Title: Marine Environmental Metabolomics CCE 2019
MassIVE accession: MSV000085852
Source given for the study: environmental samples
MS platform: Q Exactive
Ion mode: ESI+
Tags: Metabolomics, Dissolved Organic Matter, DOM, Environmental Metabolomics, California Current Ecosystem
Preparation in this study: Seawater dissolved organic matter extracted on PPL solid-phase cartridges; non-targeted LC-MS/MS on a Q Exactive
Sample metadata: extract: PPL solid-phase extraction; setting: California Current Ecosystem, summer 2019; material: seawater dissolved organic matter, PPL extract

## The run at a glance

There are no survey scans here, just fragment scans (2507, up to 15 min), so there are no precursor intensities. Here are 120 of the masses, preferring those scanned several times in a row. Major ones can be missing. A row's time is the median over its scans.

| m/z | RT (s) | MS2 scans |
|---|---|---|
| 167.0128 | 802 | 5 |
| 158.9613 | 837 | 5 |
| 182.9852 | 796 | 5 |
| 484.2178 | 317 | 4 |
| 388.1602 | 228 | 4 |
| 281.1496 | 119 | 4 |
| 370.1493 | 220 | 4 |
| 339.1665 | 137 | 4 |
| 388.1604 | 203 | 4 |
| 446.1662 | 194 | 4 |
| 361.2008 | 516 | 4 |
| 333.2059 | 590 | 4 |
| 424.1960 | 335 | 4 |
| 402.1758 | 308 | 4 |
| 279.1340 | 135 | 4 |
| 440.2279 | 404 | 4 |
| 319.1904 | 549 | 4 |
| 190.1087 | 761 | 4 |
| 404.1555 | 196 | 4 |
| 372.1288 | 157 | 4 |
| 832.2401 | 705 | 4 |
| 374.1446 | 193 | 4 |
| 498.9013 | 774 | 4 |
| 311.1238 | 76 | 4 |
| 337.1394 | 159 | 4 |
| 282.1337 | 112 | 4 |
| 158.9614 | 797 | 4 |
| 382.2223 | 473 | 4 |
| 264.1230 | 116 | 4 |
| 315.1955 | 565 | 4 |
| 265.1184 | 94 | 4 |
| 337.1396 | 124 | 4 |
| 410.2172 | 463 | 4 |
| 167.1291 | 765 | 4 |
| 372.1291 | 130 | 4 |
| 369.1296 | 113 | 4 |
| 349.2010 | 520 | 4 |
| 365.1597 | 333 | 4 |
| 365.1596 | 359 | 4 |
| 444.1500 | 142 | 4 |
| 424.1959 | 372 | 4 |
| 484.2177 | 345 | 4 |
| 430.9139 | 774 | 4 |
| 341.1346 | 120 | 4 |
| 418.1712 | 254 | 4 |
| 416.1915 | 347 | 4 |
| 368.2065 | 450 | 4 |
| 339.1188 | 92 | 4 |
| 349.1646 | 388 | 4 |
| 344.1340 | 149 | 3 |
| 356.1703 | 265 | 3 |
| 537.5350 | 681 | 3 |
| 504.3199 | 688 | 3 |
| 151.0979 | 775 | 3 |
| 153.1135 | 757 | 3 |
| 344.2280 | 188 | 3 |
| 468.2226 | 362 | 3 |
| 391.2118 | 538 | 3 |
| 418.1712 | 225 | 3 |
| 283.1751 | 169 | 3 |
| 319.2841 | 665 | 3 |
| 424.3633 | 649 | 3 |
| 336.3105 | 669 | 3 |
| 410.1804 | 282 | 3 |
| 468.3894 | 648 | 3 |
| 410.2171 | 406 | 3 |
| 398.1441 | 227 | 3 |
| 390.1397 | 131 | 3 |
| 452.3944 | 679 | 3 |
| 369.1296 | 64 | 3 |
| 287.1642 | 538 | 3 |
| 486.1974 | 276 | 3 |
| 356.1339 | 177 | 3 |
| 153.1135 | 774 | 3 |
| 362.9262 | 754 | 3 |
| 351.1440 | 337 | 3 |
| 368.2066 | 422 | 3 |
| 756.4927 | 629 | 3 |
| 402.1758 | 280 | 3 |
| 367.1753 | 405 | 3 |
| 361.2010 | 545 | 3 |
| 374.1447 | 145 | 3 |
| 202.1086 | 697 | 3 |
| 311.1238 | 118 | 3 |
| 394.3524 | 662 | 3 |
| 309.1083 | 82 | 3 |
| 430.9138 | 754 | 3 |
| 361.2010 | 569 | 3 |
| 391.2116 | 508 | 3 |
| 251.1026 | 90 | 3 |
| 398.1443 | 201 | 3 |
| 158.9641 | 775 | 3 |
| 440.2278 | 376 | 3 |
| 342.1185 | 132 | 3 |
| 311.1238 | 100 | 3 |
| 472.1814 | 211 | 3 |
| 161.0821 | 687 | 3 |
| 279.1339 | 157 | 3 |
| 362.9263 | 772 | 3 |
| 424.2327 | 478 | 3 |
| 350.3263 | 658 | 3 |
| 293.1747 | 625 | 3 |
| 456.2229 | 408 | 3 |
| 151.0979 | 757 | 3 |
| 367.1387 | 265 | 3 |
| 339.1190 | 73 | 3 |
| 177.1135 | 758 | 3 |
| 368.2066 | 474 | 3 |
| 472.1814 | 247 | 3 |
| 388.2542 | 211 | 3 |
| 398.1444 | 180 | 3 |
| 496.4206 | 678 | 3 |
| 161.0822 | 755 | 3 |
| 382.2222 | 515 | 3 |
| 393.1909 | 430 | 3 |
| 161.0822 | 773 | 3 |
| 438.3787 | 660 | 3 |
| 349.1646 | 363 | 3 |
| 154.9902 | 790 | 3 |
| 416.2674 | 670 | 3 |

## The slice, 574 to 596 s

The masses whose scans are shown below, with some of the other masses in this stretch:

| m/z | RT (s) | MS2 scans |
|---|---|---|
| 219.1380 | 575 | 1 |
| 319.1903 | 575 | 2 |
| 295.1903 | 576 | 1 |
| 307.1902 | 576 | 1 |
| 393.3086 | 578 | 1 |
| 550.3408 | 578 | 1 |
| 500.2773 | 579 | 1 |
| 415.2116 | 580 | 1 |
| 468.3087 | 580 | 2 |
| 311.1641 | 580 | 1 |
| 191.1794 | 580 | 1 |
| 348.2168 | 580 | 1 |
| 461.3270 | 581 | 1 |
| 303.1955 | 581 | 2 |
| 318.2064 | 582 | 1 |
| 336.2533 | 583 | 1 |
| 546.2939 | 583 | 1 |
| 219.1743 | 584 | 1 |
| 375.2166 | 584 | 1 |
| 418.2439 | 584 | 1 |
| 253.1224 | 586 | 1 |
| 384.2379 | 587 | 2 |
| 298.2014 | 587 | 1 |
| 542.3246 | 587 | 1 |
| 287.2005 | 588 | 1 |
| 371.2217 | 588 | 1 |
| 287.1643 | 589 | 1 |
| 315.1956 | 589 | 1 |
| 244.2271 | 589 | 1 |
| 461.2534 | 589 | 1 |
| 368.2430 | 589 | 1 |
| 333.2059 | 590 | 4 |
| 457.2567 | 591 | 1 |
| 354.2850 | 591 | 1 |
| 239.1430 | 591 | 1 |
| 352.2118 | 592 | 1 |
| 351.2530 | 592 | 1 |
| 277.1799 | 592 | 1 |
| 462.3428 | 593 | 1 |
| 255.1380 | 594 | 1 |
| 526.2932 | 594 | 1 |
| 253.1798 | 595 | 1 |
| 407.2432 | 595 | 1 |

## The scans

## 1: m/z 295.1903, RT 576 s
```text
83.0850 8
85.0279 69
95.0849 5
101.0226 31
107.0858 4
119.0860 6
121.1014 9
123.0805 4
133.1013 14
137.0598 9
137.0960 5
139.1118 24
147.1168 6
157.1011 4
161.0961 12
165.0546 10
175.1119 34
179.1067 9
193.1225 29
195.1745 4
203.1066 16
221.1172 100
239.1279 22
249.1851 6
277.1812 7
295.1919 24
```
Ion C17H27O4+, likely [M+H]+ of C17H26O4; structure open.
Peak formulas, by exact mass: 295.1919 precursor; 277.1812 C17H25O3+ loss of H2O; 249.1851 C16H25O2+ loss of CH2O2; 239.1279 C13H19O4+ loss of C4H8; 221.1172 C13H17O3+ loss of C4H10O; 195.1745 C13H23O+ loss of C4H4O3; 193.1225 C12H17O2+ loss of C5H10O2; 179.1067 C11H15O2+ loss of C6H12O2; 175.1119 C12H15O+ loss of C5H12O3; 165.0546 C9H9O3+ loss of C8H18O; 161.0961 C11H13O+ loss of C6H14O3; 147.1168 C11H15+ loss of C6H12O4; 139.1118 C9H15O+ loss of C8H12O3; 137.0960 C9H13O+ loss of C8H14O3; 137.0598 C8H9O2+ loss of C9H18O2; 123.0805 C8H11O+ loss of C9H16O3; 121.1014 C9H13+ loss of C8H14O4; 119.0860 C9H11+ loss of C8H16O4; 107.0858 C8H11+ loss of C9H16O4; 101.0226 C4H5O3+ loss of C13H22O; 95.0849 C7H11+; 85.0279 C4H5O2+; 83.0850 C6H11+

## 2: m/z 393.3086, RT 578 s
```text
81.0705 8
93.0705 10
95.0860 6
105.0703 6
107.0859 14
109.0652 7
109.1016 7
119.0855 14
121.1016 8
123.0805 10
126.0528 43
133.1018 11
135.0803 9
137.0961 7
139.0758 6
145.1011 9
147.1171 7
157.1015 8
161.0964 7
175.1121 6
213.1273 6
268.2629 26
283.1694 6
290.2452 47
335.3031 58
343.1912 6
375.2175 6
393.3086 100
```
Ion formula probably C21H42N2NaO3+. Class: Carboxylic acids and derivatives.
Peak formulas, by exact mass: 393.3086 precursor; 175.1121 C12H15O+; 161.0964 C11H13O+; 147.1171 C11H15+; 139.0758 C8H11O2+; 137.0961 C9H13O+; 135.0803 C9H11O+; 126.0528 C4H9NNaO2+; 123.0805 C8H11O+; 121.1016 C9H13+; 119.0855 C9H11+; 109.1016 C8H13+; 109.0652 C7H9O+; 107.0859 C8H11+; 105.0703 C8H9+; 95.0860 C7H11+; 93.0705 C7H9+; 81.0705 C6H9+

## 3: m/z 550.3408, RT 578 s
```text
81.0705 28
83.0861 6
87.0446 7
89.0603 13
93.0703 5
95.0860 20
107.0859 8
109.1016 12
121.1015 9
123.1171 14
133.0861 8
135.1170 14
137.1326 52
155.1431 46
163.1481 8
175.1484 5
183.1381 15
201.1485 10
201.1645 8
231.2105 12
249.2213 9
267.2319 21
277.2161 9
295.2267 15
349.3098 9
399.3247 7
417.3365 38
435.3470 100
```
Ion C27H52NO8S+, likely [M+NH4]+ of C27H48O8S; structure open.
Peak formulas, by exact mass: 295.2267 C18H31O3+; 277.2161 C18H29O2+; 267.2319 C17H31O2+; 249.2213 C17H29O+; 231.2105 C17H27+; 201.1645 C15H21+; 201.1485 C11H21O3+; 183.1381 C11H19O2+; 175.1484 C13H19+; 163.1481 C12H19+; 155.1431 C10H19O+; 137.1326 C10H17+; 135.1170 C10H15+; 123.1171 C9H15+; 121.1015 C9H13+; 109.1016 C8H13+; 107.0859 C8H11+; 95.0860 C7H11+; 93.0703 C7H9+; 87.0446 C4H7O2+; 83.0861 C6H11+; 81.0705 C6H9+

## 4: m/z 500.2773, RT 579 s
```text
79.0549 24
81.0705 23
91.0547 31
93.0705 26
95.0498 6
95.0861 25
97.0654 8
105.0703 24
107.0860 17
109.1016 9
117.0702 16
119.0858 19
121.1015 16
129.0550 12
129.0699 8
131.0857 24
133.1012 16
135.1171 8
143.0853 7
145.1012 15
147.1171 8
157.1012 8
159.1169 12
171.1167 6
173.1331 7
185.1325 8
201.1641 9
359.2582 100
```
[M+H]+ of LPE 20:5, C25H42NO7P (rule-based lipid annotation).
Peak formulas, by exact mass: 359.2582 C23H35O3+ loss of C2H8NO4P; 201.1641 C15H21+; 185.1325 C14H17+; 173.1331 C13H17+; 171.1167 C13H15+; 159.1169 C12H15+; 147.1171 C11H15+; 143.0853 C11H11+; 135.1171 C10H15+; 131.0857 C10H11+; 129.0699 C10H9+; 129.0550 C6H9O3+; 121.1015 C9H13+; 119.0858 C9H11+; 117.0702 C9H9+; 109.1016 C8H13+; 107.0860 C8H11+; 105.0703 C8H9+; 97.0654 C6H9O+; 95.0861 C7H11+; 95.0498 C6H7O+; 93.0705 C7H9+; 91.0547 C7H7+; 81.0705 C6H9+; 79.0549 C6H7+

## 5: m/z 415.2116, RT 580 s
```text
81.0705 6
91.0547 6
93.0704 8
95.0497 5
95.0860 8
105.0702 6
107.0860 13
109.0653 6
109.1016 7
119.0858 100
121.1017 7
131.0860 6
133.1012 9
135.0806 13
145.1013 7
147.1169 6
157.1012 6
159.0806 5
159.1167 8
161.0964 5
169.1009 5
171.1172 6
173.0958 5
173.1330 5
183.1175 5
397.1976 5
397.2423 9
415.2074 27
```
Ion formula C24H31O6+; adduct and structure open.
Peak formulas, by exact mass: 183.1175 C14H15+; 173.1330 C13H17+; 171.1172 C13H15+; 169.1009 C13H13+; 161.0964 C11H13O+; 159.1167 C12H15+; 159.0806 C11H11O+; 147.1169 C11H15+; 135.0806 C9H11O+; 131.0860 C10H11+; 121.1017 C9H13+; 119.0858 C9H11+; 109.1016 C8H13+; 109.0653 C7H9O+; 107.0860 C8H11+; 105.0702 C8H9+; 95.0860 C7H11+; 95.0497 C6H7O+; 93.0704 C7H9+; 91.0547 C7H7+; 81.0705 C6H9+

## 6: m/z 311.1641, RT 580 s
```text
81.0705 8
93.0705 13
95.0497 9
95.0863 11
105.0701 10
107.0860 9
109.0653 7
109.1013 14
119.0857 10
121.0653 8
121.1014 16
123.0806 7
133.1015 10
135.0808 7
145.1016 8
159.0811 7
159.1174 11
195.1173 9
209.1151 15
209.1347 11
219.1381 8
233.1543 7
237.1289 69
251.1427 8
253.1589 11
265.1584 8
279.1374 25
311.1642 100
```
Ion formula C20H23O3+; adduct and structure open.
Peak formulas, by exact mass: 311.1642 precursor; 253.1589 C18H21O+ loss of C2H2O2; 237.1289 C17H17O+ loss of C3H6O2; 219.1381 C14H19O2+ loss of C6H4O; 195.1173 C15H15+ loss of C5H8O3; 159.1174 C12H15+ loss of C8H8O3; 159.0811 C11H11O+ loss of C9H12O2; 135.0808 C9H11O+ loss of C11H12O2; 123.0806 C8H11O+ loss of C12H12O2; 121.1014 C9H13+ loss of C11H10O3; 121.0653 C8H9O+ loss of C12H14O2; 119.0857 C9H11+ loss of C11H12O3; 109.1013 C8H13+; 109.0653 C7H9O+; 107.0860 C8H11+; 105.0701 C8H9+; 95.0863 C7H11+; 95.0497 C6H7O+; 93.0705 C7H9+; 81.0705 C6H9+

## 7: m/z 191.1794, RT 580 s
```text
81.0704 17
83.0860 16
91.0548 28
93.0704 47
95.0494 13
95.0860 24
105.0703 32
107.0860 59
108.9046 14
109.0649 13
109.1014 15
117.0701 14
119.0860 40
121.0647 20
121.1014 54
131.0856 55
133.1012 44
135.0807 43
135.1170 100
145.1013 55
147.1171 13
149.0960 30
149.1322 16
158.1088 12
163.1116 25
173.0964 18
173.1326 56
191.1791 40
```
Ion formula C14H23+; adduct and structure open.
Peak formulas, by exact mass: 191.1791 precursor; 149.1322 C11H17+ loss of C3H6; 147.1171 C11H15+ loss of C3H8; 135.1170 C10H15+ loss of C4H8; 121.1014 C9H13+ loss of C5H10; 119.0860 C9H11+ loss of C5H12; 109.1014 C8H13+ loss of C6H10; 107.0860 C8H11+ loss of C6H12; 105.0703 C8H9+ loss of C6H14; 95.0860 C7H11+ loss of C7H12; 93.0704 C7H9+ loss of C7H14; 91.0548 C7H7+ loss of C7H16; 83.0860 C6H11+ loss of C8H12; 81.0704 C6H9+ loss of C8H14

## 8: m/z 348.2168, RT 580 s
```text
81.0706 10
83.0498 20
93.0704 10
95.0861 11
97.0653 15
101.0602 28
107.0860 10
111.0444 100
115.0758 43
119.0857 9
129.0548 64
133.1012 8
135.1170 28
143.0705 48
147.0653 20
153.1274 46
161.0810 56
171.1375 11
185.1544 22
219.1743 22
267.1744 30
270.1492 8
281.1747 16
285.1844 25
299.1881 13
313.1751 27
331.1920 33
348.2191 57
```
Ion formula C20H30NO4+; adduct and structure open.
Peak formulas, by exact mass: 348.2191 precursor; 331.1920 C20H27O4+ loss of NH3; 299.1881 C19H25NO2+•; 281.1747 C16H25O4+ loss of C4H5N; 270.1492 C17H20NO2+; 267.1744 C19H23O+; 219.1743 C15H23O+ loss of C5H7NO3; 185.1544 C11H21O2+ loss of C9H9NO2; 171.1375 C10H19O2+ loss of C10H11NO2; 161.0810 C7H13O4+ loss of C13H17N; 153.1274 C10H17O+ loss of C10H13NO3; 147.0653 C6H11O4+; 143.0705 C7H11O3+; 135.1170 C10H15+; 129.0548 C6H9O3+; 119.0857 C9H11+; 115.0758 C6H11O2+; 111.0444 C6H7O2+; 107.0860 C8H11+; 101.0602 C5H9O2+; 97.0653 C6H9O+; 95.0861 C7H11+; 93.0704 C7H9+; 83.0498 C5H7O+; 81.0706 C6H9+

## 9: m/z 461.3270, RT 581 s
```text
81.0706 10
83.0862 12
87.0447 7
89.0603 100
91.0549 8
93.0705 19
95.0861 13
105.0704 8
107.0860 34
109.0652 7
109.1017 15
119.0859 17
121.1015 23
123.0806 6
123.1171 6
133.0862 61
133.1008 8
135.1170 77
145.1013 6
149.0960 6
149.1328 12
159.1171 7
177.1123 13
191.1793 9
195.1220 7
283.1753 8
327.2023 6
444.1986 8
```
Fragments with one fitting formula: 159.1171 C12H15+, 149.1328 C11H17+, 135.1170 C10H15+, 123.1171 C9H15+, 123.0806 C8H11O+, 121.1015 C9H13+, 119.0859 C9H11+, 109.1017 C8H13+, 109.0652 C7H9O+, 107.0860 C8H11+, 105.0704 C8H9+, 95.0861 C7H11+, 93.0705 C7H9+, 91.0549 C7H7+, 89.0603 C4H9O2+, 87.0447 C4H7O2+, 83.0862 C6H11+, 81.0706 C6H9+.

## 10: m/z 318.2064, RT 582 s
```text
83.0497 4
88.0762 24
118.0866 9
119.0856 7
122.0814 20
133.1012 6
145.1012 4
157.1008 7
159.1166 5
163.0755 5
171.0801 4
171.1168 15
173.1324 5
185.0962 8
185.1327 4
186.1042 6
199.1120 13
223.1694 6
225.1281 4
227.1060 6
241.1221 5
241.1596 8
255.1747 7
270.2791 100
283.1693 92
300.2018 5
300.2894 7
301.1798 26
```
Ion formula C19H28NO3+; adduct and structure open.
Peak formulas, by exact mass: 301.1798 C19H25O3+ loss of NH3; 283.1693 C19H23O2+ loss of H2O + NH3; 255.1747 C18H23O+ loss of CH5NO2; 241.1596 C17H21O+ loss of C2H7NO2; 241.1221 C16H17O2+; 225.1281 C16H17O+; 223.1694 C14H23O2+ loss of C5H5NO; 199.1120 C14H15O+ loss of C5H13NO2; 185.1327 C14H17+ loss of C5H11NO3; 185.0962 C13H13O+ loss of C6H15NO2; 173.1324 C13H17+ loss of C6H11NO3; 171.1168 C13H15+ loss of C6H13NO3; 171.0801 C12H11O+ loss of C7H17NO2; 163.0755 C10H11O2+ loss of C9H17NO; 159.1166 C12H15+ loss of C7H13NO3; 119.0856 C9H11+ loss of C10H17NO3; 83.0497 C5H7O+

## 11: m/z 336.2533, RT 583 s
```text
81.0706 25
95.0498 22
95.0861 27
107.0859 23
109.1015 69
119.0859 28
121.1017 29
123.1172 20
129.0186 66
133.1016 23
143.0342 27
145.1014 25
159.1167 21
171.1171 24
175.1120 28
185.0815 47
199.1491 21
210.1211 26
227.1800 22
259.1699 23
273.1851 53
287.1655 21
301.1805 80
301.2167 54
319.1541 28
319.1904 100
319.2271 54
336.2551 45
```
Ion C20H34NO3+, likely [M+NH4]+ of C20H30O3; structure open.
Peak formulas, by exact mass: 336.2551 precursor; 319.2271 C20H31O3+ loss of NH3; 301.2167 C20H29O2+ loss of H2O + NH3; 273.1851 C18H25O2+; 259.1699 C17H23O2+; 227.1800 C17H23+; 175.1120 C12H15O+ loss of C8H19NO2; 171.1171 C13H15+; 159.1167 C12H15+ loss of C8H19NO3; 123.1172 C9H15+; 121.1017 C9H13+; 119.0859 C9H11+; 109.1015 C8H13+; 107.0859 C8H11+; 95.0861 C7H11+; 95.0498 C6H7O+; 81.0706 C6H9+

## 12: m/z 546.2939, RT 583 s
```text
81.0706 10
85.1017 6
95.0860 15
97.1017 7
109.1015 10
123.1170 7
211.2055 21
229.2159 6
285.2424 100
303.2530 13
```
A weak lead: SQMG 14:0, C23H44O11S, [M+NH4]+.
Peak formulas, by exact mass: 303.2530 C17H35O4+; 285.2424 C17H33O3+; 211.2055 C14H27O+; 123.1170 C9H15+; 109.1015 C8H13+; 97.1017 C7H13+; 95.0860 C7H11+; 85.1017 C6H13+; 81.0706 C6H9+

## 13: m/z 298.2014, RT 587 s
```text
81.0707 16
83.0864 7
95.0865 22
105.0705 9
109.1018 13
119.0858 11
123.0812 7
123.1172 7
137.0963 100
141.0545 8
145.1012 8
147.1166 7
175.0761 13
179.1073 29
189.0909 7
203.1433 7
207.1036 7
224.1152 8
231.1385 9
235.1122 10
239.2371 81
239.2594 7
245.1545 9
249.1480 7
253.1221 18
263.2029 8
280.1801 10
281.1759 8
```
Ion C16H28NO4+, likely [M+NH4]+ of C16H24O4; structure open.
Peak formulas, by exact mass: 281.1759 C16H25O4+ loss of NH3; 245.1545 C16H21O2+ loss of 2 H2O + NH3; 231.1385 C15H19O2+; 203.1433 C14H19O+; 179.1073 C11H15O2+ loss of C5H13NO2; 147.1166 C11H15+ loss of C5H13NO4; 141.0545 C7H9O3+ loss of C9H19NO; 137.0963 C9H13O+ loss of C7H15NO3; 123.1172 C9H15+ loss of C7H13NO4; 123.0812 C8H11O+ loss of C8H17NO3; 119.0858 C9H11+ loss of C7H17NO4; 109.1018 C8H13+ loss of C8H15NO4; 105.0705 C8H9+ loss of C8H19NO4; 95.0865 C7H11+; 83.0864 C6H11+; 81.0707 C6H9+

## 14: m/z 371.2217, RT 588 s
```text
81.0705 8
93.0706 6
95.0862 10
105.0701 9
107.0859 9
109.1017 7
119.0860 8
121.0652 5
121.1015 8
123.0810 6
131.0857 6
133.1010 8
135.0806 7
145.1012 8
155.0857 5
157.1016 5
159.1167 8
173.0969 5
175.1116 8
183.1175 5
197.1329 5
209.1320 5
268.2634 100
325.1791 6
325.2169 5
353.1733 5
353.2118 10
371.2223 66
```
Ion formula C23H31O4+; adduct and structure open.

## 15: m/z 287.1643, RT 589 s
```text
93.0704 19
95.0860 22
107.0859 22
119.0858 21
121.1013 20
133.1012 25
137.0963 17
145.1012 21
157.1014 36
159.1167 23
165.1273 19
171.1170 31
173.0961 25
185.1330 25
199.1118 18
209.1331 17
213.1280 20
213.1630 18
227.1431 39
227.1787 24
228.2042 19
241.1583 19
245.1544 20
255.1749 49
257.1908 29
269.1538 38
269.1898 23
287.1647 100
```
Ion formula C18H23O3+; adduct and structure open.
Peak formulas, by exact mass: 287.1647 precursor; 269.1538 C18H21O2+ loss of H2O; 245.1544 C16H21O2+ loss of C2H2O; 227.1431 C16H19O+ loss of C2H4O2; 213.1280 C15H17O+ loss of C3H6O2; 209.1331 C16H17+ loss of C2H6O3; 199.1118 C14H15O+ loss of C4H8O2; 185.1330 C14H17+ loss of C4H6O3; 171.1170 C13H15+ loss of C5H8O3; 165.1273 C11H17O+ loss of C7H6O2; 159.1167 C12H15+ loss of C6H8O3; 137.0963 C9H13O+ loss of C9H10O2; 121.1013 C9H13+ loss of C9H10O3; 119.0858 C9H11+ loss of C9H12O3; 107.0859 C8H11+ loss of C10H12O3; 95.0860 C7H11+ loss of C11H12O3; 93.0704 C7H9+ loss of C11H14O3

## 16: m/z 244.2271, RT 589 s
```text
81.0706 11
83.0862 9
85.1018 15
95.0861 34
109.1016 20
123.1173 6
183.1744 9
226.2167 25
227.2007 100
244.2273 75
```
Tentatively N-lauroylethanolamine, CCCCCCCCCCCC(=O)NCCO or a related isomer (C14H29NO2, [M+H]+). Class: Organonitrogen compounds.
Peak formulas, by exact mass: 244.2273 precursor; 227.2007 C14H27O2+ loss of NH3; 226.2167 C14H28NO+ loss of H2O; 183.1744 C12H23O+ loss of C2H7NO; 123.1173 C9H15+; 109.1016 C8H13+; 95.0861 C7H11+; 85.1018 C6H13+ loss of C8H17NO2; 83.0862 C6H11+ loss of C8H19NO2; 81.0706 C6H9+

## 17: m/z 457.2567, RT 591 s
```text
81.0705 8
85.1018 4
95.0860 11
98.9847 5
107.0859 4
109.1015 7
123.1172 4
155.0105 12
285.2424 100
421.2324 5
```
Probably LPG 14:0, C20H41O9P, as [M+H]+.
Peak formulas, by exact mass: 285.2424 C17H33O3+ loss of C3H9O6P; 155.0105 C3H8O5P+; 123.1172 C9H15+; 109.1015 C8H13+; 107.0859 C8H11+; 98.9847 H4O4P+; 95.0860 C7H11+; 85.1018 C6H13+; 81.0705 C6H9+

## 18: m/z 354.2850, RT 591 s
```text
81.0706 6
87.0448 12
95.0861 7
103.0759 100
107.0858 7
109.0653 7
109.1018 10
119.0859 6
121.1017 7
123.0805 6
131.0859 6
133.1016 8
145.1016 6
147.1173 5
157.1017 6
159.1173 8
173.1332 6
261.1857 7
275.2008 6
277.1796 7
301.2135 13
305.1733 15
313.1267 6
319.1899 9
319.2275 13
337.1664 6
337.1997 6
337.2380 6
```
Ion formula probably C17H40NO6+. This spectrum alone may not be enough to confirm it.
Candidates for C17H36O6 [M+NH4]+, with the chance of each: CCCCOCCOCCOCOCCOCCOCCCC (0.26); CC(C)COCCOCCOCOCCOCCOCC(C)C (0.07); none of these (0.67)
Peak formulas, by exact mass: 173.1332 C13H17+; 159.1173 C12H15+; 147.1173 C11H15+; 131.0859 C10H11+; 123.0805 C8H11O+; 121.1017 C9H13+; 119.0859 C9H11+; 109.1018 C8H13+; 109.0653 C7H9O+; 107.0858 C8H11+; 103.0759 C5H11O2+; 95.0861 C7H11+; 87.0448 C4H7O2+; 81.0706 C6H9+

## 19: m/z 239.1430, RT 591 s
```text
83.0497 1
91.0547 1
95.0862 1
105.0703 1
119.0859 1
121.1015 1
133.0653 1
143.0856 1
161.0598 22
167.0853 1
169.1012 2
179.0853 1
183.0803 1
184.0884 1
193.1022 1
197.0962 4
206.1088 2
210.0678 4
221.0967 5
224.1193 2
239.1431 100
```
Ion formula probably C17H19O+. A better scan would help confirm this.

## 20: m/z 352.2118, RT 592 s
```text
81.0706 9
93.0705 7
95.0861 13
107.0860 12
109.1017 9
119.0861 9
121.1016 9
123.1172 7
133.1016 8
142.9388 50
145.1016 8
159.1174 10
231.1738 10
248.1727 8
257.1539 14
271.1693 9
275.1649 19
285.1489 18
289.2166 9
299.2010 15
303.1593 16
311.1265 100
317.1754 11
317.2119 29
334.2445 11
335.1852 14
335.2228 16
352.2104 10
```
Ion formula C19H30NO5+; adduct and structure open. A better scan would help confirm this. Some main peaks are unassigned, so the spectrum may be mixed.

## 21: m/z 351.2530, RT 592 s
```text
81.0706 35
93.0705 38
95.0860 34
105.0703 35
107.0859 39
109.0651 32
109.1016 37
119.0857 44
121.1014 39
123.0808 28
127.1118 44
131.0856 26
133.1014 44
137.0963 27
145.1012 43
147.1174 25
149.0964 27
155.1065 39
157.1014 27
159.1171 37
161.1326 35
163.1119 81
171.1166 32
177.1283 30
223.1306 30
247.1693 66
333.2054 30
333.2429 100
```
Ion C21H35O4+, likely [M+H]+ of C21H34O4; structure open.
Peak formulas, by exact mass: 333.2429 C21H33O3+ loss of H2O; 247.1693 C16H23O2+ loss of C5H12O2; 177.1283 C12H17O+ loss of C9H18O3; 171.1166 C13H15+; 163.1119 C11H15O+ loss of C10H20O3; 161.1326 C12H17+ loss of C9H18O4; 159.1171 C12H15+ loss of C9H20O4; 155.1065 C9H15O2+ loss of C12H20O2; 149.0964 C10H13O+; 147.1174 C11H15+; 137.0963 C9H13O+; 131.0856 C10H11+; 127.1118 C8H15O+; 123.0808 C8H11O+; 121.1014 C9H13+; 119.0857 C9H11+; 109.1016 C8H13+; 109.0651 C7H9O+; 107.0859 C8H11+; 105.0703 C8H9+; 95.0860 C7H11+; 93.0705 C7H9+; 81.0706 C6H9+

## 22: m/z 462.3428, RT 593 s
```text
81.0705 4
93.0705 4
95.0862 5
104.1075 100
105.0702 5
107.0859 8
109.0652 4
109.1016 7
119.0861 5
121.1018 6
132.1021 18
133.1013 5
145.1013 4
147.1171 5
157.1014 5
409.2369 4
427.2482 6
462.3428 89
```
Tentatively LDGCC 14:0, CCCCCCCCCCCCCC(=O)OCC(O)COC(OCC[N+](C)(C)C)C(=O)[O-] or a related isomer (C24H47NO7, [M+H]+).
Candidates for C24H47NO7 [M+H]+, with the chance of each: LDGCC 14:0, CCCCCCCCCCCCCC(=O)OCC(O)COC(OCC[N+](C)(C)C)C(=O)[O-] (0.43); none of these (0.57)
Peak formulas, by exact mass: 462.3428 precursor; 147.1171 C11H15+; 132.1021 C6H14NO2+; 121.1018 C9H13+; 119.0861 C9H11+; 109.1016 C8H13+; 109.0652 C7H9O+; 107.0859 C8H11+; 105.0702 C8H9+; 104.1075 C5H14NO+; 95.0862 C7H11+; 93.0705 C7H9+; 81.0705 C6H9+

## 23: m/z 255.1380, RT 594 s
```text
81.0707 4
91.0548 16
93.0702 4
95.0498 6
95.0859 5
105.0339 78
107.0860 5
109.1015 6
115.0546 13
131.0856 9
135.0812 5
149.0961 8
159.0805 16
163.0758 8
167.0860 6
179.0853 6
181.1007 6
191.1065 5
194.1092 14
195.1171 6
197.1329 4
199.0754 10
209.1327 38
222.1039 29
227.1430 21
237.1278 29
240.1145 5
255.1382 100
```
Ion C17H19O2+, likely [M+H]+ of C17H18O2; structure open.
Peak formulas, by exact mass: 255.1382 precursor; 237.1278 C17H17O+ loss of H2O; 227.1430 C16H19O+ loss of CO; 222.1039 C16H14O+•; 209.1327 C16H17+ loss of CH2O2; 199.0754 C13H11O2+ loss of C4H8; 197.1329 C15H17+ loss of C2H2O2; 195.1171 C15H15+ loss of C2H4O2; 194.1092 C15H14+•; 191.1065 C12H15O2+ loss of C5H4; 179.0853 C14H11+ loss of C3H8O2; 167.0860 C13H11+ loss of C4H8O2; 163.0758 C10H11O2+ loss of C7H8; 159.0805 C11H11O+ loss of C6H8O; 149.0961 C10H13O+ loss of C7H6O; 135.0812 C9H11O+ loss of C8H8O; 131.0856 C10H11+ loss of C7H8O2; 115.0546 C9H7+ loss of C8H12O2; 109.1015 C8H13+ loss of C9H6O2; 107.0860 C8H11+ loss of C9H8O2; 105.0339 C7H5O+ loss of C10H14O; 95.0859 C7H11+ loss of C10H8O2; 95.0498 C6H7O+ loss of C11H12O; 93.0702 C7H9+ loss of C10H10O2; 91.0548 C7H7+ loss of C10H12O2; 81.0707 C6H9+ loss of C11H10O2

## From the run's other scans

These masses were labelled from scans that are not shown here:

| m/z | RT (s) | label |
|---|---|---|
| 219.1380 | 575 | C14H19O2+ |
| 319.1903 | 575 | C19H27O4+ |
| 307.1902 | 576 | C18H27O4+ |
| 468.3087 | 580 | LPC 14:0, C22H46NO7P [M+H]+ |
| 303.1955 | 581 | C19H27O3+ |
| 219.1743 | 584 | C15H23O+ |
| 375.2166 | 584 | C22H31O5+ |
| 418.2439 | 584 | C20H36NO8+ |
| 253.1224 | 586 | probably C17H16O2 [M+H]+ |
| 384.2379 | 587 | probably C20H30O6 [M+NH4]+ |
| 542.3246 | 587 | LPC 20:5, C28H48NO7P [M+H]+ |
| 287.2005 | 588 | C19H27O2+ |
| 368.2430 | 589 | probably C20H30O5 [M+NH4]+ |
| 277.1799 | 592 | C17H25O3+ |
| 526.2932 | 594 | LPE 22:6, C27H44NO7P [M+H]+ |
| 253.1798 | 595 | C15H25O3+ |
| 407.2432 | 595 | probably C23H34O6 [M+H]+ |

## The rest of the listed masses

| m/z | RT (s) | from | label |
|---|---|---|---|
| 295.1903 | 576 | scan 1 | probably C17H26O4 [M+H]+ |
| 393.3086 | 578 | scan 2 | tentatively C21H42N2NaO3+ |
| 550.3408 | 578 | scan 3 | probably C27H48O8S [M+NH4]+ |
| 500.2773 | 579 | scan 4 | LPE 20:5, C25H42NO7P [M+H]+ |
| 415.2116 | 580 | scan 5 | C24H31O6+ |
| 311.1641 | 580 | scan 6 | C20H23O3+ |
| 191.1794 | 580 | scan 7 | C14H23+ |
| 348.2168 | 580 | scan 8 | C20H30NO4+ |
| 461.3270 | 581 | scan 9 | no label |
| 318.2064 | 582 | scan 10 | C19H28NO3+ |
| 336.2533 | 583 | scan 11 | probably C20H30O3 [M+NH4]+ |
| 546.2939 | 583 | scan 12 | tentatively SQMG 14:0, C23H44O11S [M+NH4]+ |
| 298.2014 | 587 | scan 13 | probably C16H24O4 [M+NH4]+ |
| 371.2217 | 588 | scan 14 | probably C23H31O4+ |
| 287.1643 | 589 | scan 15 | C18H23O3+ |
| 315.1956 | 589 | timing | probably [M+H-2H2O]+ of the molecule that gives 368.2430 (C20H30O5) |
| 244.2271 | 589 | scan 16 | tentatively N-lauroylethanolamine or an isomer, C14H29NO2 [M+H]+ |
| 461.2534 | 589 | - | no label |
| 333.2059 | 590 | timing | probably [M+H-H2O]+ of the molecule that gives 368.2430 (C20H30O5) |
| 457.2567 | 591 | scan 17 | likely LPG 14:0, C20H41O9P [M+H]+ |
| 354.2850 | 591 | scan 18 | tentatively C17H40NO6+ |
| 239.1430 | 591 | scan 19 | tentatively C17H19O+ |
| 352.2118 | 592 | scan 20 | probably C19H30NO5+ (the spectrum may be mixed) |
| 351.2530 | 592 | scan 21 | probably C21H34O4 [M+H]+ |
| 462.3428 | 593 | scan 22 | tentatively LDGCC 14:0 or an isomer, C24H47NO7 [M+H]+ |
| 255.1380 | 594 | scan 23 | probably C17H18O2 [M+H]+ |

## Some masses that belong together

- At 589 s, 3 masses probably come from one molecule, C20H30O5: 368.2430 [M+NH4]+, 333.2059 [M+H-H2O]+ and 315.1956 [M+H-2H2O]+.